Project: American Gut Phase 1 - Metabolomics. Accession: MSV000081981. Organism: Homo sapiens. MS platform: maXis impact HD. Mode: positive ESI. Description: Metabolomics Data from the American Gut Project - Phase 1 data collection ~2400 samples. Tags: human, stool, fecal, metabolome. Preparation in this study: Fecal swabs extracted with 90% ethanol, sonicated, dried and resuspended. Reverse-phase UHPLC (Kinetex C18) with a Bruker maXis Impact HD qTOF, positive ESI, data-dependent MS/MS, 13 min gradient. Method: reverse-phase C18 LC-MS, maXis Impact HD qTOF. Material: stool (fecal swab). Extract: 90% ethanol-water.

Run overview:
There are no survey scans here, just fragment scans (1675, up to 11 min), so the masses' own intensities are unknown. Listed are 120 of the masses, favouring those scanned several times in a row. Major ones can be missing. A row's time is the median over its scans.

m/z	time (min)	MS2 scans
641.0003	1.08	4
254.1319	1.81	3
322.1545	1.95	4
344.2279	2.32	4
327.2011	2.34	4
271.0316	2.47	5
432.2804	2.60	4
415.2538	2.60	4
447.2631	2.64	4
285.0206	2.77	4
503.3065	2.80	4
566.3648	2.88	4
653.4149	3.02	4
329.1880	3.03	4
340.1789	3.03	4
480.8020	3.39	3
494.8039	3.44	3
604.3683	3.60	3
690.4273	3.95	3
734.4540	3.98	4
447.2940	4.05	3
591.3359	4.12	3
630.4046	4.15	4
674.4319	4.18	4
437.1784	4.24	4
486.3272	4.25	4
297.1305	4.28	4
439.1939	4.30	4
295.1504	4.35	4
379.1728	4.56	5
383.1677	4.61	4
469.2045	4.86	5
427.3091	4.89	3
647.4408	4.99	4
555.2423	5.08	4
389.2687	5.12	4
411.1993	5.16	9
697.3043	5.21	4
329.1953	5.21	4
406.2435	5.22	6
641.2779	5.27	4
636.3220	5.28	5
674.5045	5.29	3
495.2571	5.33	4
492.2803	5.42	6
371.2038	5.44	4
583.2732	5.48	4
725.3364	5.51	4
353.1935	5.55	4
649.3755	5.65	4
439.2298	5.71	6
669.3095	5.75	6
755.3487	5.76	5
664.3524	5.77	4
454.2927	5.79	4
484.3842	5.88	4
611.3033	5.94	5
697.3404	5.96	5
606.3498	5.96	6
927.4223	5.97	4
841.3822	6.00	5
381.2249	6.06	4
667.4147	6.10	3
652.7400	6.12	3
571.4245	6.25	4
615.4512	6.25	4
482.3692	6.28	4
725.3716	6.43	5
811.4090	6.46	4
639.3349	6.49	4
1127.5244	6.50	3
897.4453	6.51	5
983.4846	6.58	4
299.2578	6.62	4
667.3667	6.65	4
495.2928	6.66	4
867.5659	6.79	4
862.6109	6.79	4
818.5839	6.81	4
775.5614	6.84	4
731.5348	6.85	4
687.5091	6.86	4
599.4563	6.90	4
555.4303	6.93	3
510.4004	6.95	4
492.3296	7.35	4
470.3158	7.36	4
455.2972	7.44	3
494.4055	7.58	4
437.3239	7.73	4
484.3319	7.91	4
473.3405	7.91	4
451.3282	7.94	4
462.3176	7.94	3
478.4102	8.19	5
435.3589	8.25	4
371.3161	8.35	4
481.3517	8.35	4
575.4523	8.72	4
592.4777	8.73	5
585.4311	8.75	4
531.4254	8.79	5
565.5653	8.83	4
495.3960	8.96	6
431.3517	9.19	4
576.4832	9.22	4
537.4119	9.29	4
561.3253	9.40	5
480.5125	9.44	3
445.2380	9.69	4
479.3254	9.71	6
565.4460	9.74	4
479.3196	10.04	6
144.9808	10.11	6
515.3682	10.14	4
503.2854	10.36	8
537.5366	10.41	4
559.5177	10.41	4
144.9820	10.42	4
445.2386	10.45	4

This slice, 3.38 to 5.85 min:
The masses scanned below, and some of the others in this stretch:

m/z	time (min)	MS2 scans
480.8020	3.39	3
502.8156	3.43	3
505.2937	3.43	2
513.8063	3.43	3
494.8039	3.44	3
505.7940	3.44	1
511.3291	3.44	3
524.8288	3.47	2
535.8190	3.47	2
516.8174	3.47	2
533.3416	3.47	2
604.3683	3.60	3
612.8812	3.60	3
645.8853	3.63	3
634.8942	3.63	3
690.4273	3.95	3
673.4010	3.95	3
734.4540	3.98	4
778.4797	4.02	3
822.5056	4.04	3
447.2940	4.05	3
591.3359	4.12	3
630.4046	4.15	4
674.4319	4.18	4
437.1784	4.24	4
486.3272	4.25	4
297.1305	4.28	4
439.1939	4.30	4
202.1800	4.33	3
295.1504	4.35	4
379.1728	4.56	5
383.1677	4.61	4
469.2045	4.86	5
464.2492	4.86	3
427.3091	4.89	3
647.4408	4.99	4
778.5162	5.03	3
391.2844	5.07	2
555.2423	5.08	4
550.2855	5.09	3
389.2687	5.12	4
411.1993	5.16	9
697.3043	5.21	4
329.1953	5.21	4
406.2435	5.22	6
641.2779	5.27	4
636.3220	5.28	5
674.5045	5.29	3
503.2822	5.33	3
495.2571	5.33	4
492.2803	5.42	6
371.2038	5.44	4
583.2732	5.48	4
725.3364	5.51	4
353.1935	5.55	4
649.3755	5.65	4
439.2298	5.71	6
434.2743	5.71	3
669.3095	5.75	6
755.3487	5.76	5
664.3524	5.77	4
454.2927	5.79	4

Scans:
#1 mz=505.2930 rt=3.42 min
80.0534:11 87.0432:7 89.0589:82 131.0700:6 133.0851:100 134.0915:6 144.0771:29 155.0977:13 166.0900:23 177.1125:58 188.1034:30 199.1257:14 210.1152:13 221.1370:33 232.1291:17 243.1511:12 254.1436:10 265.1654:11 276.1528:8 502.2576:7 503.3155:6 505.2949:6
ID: Small ions: 89.0589 C4H9O2+, 87.0432 C4H7O2+. No confident formula. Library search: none.

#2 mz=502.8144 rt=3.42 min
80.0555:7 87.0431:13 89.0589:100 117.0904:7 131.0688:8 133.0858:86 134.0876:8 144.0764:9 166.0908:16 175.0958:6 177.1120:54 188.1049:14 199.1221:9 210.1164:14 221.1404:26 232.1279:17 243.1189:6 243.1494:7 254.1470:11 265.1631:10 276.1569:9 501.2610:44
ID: Small ions: 89.0589 C4H9O2+, 87.0431 C4H7O2+. No confident formula. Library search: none.

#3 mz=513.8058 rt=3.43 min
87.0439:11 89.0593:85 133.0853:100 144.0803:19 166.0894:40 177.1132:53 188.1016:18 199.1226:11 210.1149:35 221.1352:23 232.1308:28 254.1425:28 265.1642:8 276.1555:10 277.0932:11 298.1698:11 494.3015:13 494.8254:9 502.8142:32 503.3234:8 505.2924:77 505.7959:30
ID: Small ions: 144.0803 C10H10N+, 89.0593 C4H9O2+, 87.0439 C4H7O2+. No confident formula. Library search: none.

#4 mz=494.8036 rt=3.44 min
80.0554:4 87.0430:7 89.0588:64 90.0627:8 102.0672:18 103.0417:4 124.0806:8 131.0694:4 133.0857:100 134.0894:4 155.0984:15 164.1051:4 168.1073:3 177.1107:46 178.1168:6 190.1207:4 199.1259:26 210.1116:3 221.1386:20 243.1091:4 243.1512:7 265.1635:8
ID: Small ions: 89.0588 C4H9O2+, 87.0430 C4H7O2+. No confident formula. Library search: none.

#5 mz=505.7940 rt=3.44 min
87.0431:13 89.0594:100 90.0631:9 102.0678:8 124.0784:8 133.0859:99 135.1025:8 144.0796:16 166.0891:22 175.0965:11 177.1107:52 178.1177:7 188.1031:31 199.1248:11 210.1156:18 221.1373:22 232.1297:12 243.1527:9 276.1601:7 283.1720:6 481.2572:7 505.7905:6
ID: Small ions: 144.0796 C10H10N+, 89.0594 C4H9O2+, 87.0431 C4H7O2+. No confident formula. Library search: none.

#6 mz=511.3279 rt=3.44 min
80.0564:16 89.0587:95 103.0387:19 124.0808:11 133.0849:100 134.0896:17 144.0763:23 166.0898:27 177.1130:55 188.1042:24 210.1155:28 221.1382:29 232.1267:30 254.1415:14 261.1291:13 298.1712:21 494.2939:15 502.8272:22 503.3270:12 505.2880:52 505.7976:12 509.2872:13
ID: Ion formula probably C28H47O8+. A better scan would help confirm this.

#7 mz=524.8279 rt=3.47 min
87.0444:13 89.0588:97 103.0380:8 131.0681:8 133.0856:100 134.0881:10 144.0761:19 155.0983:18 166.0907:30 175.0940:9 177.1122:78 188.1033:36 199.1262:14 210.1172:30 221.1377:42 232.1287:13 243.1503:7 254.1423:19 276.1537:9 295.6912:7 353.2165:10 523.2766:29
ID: Small ions: 144.0761 C5H10N3O2+, 103.0380 C4H7O3+, 89.0588 C4H9O2+, 87.0444 C4H7O2+. No confident formula. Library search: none.

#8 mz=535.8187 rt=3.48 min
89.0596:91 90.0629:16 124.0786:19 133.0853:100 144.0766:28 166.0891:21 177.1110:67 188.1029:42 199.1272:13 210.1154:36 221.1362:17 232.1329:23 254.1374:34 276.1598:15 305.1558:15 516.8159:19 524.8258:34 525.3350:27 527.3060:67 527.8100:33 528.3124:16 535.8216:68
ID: Small ions: 89.0596 C4H9O2+. No confident formula. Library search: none.

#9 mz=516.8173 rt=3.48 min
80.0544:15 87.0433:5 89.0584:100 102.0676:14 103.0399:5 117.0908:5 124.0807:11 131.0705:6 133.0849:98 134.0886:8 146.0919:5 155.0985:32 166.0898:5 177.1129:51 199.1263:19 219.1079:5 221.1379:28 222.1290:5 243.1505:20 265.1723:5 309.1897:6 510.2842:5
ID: Small ions: 131.0705 C6H11O3+, 87.0433 C4H7O2+. No confident formula. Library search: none.

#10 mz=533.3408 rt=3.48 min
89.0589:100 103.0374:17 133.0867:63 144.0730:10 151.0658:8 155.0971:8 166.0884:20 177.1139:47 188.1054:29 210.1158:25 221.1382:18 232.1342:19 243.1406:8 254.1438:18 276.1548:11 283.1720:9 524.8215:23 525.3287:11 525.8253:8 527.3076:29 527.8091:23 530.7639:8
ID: Small ions: 89.0589 C4H9O2+. No confident formula. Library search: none.

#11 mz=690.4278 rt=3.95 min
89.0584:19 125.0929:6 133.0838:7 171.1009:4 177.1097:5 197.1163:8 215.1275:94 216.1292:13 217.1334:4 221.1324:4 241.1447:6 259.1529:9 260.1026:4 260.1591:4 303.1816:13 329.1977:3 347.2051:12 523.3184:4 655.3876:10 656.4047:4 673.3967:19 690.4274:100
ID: Fragment formulas: 673.3967 C31H61O15+, 215.1275 C11H19O4+. Ion C31H64NO15+, likely [M+NH4]+ of C31H60O15; structure open. Confidence 0.92.
Ranked candidates for C31H60O15 [M+NH4]+:
  O=C(O)CCCCCCCC(=O)OCCOCCOCCOCCOCCOCCOCCOCCOCCOCCOCCO (in silico) 19%
  not listed 81%

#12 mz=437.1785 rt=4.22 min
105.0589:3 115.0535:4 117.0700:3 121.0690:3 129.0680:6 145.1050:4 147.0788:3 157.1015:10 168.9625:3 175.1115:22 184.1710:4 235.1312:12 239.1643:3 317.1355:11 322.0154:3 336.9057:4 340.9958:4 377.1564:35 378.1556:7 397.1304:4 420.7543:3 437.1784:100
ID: Assigned product ions: 317.1355 C16H22NaO5+, 175.1115 C12H15O+. The ion is C20H30NaO9+. Confidence 0.93.

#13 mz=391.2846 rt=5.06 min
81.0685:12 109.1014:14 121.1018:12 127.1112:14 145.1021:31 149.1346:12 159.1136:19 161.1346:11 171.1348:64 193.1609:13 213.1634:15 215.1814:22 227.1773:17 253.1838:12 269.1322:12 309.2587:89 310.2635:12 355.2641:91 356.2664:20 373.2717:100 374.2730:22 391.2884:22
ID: Peaks explained: 373.2717 C24H37O3+, 355.2641 C24H35O2+, 309.2587 C23H33+, 213.1634 C16H21+. The ion is C24H39O4+. Confidence 1.00. Class: Steroids and steroid derivatives.

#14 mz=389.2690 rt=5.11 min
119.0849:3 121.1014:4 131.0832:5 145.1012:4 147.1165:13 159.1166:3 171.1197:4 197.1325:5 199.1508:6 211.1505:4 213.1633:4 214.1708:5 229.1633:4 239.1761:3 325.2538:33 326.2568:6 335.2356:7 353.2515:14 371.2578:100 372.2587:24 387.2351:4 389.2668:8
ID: Fragment formulas: 371.2578 C24H35O3+, 335.2356 C24H31O+, 325.2538 C23H33O+, 197.1325 C15H17+, 147.1165 C11H15+. The ion is C24H37O4+. Confidence 1.00. Class: Steroids and steroid derivatives.

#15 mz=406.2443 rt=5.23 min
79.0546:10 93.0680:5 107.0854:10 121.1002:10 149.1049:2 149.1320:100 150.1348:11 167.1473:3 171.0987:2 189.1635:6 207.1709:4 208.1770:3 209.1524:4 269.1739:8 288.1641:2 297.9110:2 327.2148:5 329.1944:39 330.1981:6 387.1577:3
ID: Assigned ions: 329.1944 C17H29O6+, 149.1320 C11H17+, 121.1002 C9H13+, 79.0546 C6H7+. Ion C19H36NO8+, likely [M+NH4]+ of C19H32O8; structure open. Confidence 0.97. Class: Carboxylic acids and derivatives.

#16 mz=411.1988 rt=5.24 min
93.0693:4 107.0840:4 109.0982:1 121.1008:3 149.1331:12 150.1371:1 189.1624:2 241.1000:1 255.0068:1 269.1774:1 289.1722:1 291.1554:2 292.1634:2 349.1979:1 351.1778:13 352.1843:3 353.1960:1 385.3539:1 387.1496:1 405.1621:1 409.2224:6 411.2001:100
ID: Elutes with scan 15, and together they fit one molecule, C19H32O8, as [M+NH4]+ there and [M+Na]+ here. That would make the ion C19H32NaO8+.

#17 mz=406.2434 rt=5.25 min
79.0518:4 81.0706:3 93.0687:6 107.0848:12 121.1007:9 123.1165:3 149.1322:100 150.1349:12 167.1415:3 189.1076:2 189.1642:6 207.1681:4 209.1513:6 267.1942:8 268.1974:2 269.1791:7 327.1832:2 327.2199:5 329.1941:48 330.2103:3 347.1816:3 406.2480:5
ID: Peaks explained: 329.1941 C17H29O6+, 267.1942 C16H27O3+, 149.1322 C11H17+, 121.1007 C9H13+, 107.0848 C8H11+, 93.0687 C7H9+. Ion C19H36NO8+, likely [M+NH4]+ of C19H32O8; structure open. Confidence 0.96. Class: Carboxylic acids and derivatives.

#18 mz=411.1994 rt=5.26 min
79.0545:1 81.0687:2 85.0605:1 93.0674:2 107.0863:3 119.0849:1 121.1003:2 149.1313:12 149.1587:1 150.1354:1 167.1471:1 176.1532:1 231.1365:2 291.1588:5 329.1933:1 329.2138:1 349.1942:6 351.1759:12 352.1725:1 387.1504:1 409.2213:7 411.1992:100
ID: Appears at about the same time as scan 15, and together they fit one molecule, C19H32O8, as [M+NH4]+ there and [M+Na]+ here. That would make the ion C19H32NaO8+.

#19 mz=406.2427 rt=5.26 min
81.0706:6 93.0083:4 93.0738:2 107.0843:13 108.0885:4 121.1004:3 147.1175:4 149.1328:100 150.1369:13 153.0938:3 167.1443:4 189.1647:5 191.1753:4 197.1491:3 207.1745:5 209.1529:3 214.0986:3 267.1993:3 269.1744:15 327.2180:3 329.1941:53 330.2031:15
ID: Peaks explained: 329.1941 C17H29O6+, 149.1328 C11H17+. Ion C19H36NO8+, likely [M+NH4]+ of C19H32O8; structure open. Confidence 0.97. Class: Carboxylic acids and derivatives.

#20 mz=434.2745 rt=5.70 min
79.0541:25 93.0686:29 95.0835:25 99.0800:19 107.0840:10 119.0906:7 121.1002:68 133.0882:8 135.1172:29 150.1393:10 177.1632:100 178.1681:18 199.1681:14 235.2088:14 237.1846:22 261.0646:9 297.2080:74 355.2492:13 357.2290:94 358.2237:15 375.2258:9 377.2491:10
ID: Assigned ions: 177.1632 C13H21+, 135.1172 C10H15+, 121.1002 C9H13+, 79.0541 C6H7+. The ion is C21H40NO8+. Confidence 1.00. Class: Carboxylic acids and derivatives.

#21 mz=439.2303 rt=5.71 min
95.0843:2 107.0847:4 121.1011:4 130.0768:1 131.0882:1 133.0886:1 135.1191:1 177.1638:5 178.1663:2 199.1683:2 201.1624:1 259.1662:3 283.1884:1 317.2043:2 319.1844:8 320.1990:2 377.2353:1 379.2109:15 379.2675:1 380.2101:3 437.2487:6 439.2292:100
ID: Fragment formulas: 379.2109 C21H31O6+, 259.1662 C15H24NaO2+, 199.1683 C12H23O2+, 177.1638 C13H21+, 121.1011 C9H13+, 107.0847 C8H11+. Ion C21H36NaO8+, likely [M+Na]+ of C21H36O8; structure open. Confidence 0.95. Class: Carboxylic acids and derivatives.

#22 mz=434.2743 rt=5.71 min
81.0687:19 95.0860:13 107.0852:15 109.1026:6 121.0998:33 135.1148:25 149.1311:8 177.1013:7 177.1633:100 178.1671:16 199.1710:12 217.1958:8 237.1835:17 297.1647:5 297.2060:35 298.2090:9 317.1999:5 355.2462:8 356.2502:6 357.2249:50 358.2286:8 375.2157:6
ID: Elutes with scan 21, and the two masses fit one molecule, C21H36O8, as [M+Na]+ there and [M+NH4]+ here. The ion is then C21H40NO8+.
Ranked candidates for C21H36O8 [M+NH4]+:
  [7-acetyloxy-4,4-bis(3-acetyloxypropyl)heptyl] acetate, CC(=O)OCCCC(CCCOC(C)=O)(CCCOC(C)=O)CCCOC(C)=O 7%
  [(2S,3S,4R)-2,3,4-triacetyloxytridecyl] acetate, CCCCCCCCCC(OC(C)=O)C(OC(C)=O)C(COC(C)=O)OC(C)=O 5%
  not listed 88%

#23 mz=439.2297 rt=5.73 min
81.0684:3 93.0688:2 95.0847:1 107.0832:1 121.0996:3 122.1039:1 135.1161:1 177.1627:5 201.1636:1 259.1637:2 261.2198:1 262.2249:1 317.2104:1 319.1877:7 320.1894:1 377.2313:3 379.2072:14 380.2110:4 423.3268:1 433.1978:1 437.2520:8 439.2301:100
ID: Assigned product ions: 379.2072 C19H32NaO6+, 319.1877 C17H28NaO4+, 177.1627 C13H21+. Ion C21H36NaO8+, likely [M+Na]+ of C21H36O8; structure open. Confidence 0.95. Class: Carboxylic acids and derivatives.

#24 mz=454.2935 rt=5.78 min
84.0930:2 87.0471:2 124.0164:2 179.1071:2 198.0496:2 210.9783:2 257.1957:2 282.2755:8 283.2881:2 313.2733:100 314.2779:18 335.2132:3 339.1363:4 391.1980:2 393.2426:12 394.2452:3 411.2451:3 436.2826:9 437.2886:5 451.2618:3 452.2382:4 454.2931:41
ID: Fragment formulas: 436.2826 C21H43NO6P+, 313.2733 C19H37O3+. Fragments are those of a lysophosphatidylethanolamine. Mass fits LPE 16:0, C21H44NO7P, as [M+H]+.

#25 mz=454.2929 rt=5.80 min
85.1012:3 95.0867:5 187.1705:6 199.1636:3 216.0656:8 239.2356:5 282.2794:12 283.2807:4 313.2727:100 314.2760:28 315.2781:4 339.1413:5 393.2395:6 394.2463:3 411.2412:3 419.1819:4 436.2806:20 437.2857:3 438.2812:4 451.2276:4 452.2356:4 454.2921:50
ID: Fragments: 436.2806 C21H43NO6P+, 313.2727 C19H37O3+. Lipid: LPE 16:0 (C21H44NO7P, [M+H]+). The spectrum gives chain length, not branching or attachment site.

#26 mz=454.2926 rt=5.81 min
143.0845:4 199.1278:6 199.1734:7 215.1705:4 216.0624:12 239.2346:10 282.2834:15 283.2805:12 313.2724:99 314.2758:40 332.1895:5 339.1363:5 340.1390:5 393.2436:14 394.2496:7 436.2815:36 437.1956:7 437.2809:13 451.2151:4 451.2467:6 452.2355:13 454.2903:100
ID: Assigned ions: 436.2815 C21H43NO6P+, 313.2724 C19H37O3+, 216.0624 C5H15NO6P+, 143.0845 C11H11+. Fragments are those of a lysophosphatidylethanolamine. Mass fits LPE 16:0, C21H44NO7P, as [M+H]+.

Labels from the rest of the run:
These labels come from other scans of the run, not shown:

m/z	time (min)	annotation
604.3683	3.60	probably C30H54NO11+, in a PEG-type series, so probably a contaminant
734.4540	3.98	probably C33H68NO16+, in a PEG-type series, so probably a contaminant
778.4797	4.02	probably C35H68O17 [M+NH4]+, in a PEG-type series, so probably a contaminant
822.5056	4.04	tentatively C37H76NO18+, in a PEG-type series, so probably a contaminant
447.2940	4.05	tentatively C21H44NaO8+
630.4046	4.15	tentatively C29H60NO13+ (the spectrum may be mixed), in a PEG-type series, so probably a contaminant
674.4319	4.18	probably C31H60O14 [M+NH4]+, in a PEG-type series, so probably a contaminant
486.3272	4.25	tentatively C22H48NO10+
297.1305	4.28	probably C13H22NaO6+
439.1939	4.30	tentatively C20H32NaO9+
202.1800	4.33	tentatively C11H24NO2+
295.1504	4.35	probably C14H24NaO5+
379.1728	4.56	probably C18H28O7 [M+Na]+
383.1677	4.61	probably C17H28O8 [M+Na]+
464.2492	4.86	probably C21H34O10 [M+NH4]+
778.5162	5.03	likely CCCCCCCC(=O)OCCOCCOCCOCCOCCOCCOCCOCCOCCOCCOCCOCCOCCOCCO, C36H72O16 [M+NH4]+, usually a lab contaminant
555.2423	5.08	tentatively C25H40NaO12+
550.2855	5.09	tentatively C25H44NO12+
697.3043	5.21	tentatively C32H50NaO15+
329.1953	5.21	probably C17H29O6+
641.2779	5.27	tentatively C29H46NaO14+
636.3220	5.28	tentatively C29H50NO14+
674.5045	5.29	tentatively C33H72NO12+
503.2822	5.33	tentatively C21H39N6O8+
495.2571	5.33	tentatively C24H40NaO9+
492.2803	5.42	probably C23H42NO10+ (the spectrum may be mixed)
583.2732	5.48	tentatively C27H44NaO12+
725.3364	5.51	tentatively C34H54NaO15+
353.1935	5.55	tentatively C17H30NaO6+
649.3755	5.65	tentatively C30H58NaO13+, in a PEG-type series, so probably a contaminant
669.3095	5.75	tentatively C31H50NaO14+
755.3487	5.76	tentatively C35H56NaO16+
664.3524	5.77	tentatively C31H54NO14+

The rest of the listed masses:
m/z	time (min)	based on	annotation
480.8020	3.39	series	likely a PEG-type polymer or detergent, one of a series with steps of C2H4O
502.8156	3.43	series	likely a PEG-type polymer or detergent, one of a series with steps of C2H4O
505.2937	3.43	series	likely a PEG-type polymer or detergent, one of a series with steps of C2H4O
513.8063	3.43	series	likely a PEG-type polymer or detergent, one of a series with steps of C2H4O
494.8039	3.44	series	likely a PEG-type polymer or detergent, one of a series with steps of C2H4O
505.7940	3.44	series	likely a PEG-type polymer or detergent, one of a series with steps of C2H4O
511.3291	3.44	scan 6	tentatively C28H47O8+, in a PEG-type series, so probably a contaminant
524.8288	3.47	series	likely a PEG-type polymer or detergent, one of a series with steps of C2H4O
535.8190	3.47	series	likely a PEG-type polymer or detergent, one of a series with steps of C2H4O
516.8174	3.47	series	likely a PEG-type polymer or detergent, one of a series with steps of C2H4O
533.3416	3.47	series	likely a PEG-type polymer or detergent, one of a series with steps of C2H4O
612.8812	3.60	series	likely a PEG-type polymer or detergent, one of a series with steps of C2H4O
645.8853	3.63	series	likely a PEG-type polymer or detergent, one of a series with steps of C2H4O
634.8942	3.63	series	likely a PEG-type polymer or detergent, one of a series with steps of C2H4O
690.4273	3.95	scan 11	probably C31H60O15 [M+NH4]+, in a PEG-type series, so probably a contaminant
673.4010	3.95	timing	probably [M+H]+ of the molecule that gives 690.4273 (C31H60O15), in a PEG-type series, so probably a contaminant
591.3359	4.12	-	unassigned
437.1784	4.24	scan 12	C20H30NaO9+
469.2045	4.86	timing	probably [M+Na]+ of the molecule that gives 464.2492 (C21H34O10)
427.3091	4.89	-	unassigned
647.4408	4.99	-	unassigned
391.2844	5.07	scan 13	C24H39O4+
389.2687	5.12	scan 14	C24H37O4+
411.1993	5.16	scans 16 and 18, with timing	probably [M+Na]+ of the molecule that gives 406.2435 (C19H32O8)
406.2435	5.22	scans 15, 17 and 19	probably C19H32O8 [M+NH4]+
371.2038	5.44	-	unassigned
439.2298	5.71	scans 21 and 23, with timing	probably [M+Na]+ of the molecule that gives 434.2743 (C21H36O8)
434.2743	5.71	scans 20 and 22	probably C21H36O8 [M+NH4]+
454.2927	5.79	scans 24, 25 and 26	LPE 16:0, C21H44NO7P [M+H]+

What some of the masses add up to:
- At 3.95 min, 2 masses probably come from one molecule, C31H60O15, in a PEG-type series, so probably a contaminant: 690.4273 [M+NH4]+ and 673.4010 [M+H]+.
- At 4.86 min, 2 masses probably come from one molecule, C21H34O10: 464.2492 [M+NH4]+ and 469.2045 [M+Na]+.
- At 5.22 min, 2 masses probably come from one molecule, C19H32O8: 406.2435 [M+NH4]+ and 411.1993 [M+Na]+.
- At 5.71 min, 2 masses probably come from one molecule, C21H36O8: 434.2743 [M+NH4]+ and 439.2298 [M+Na]+.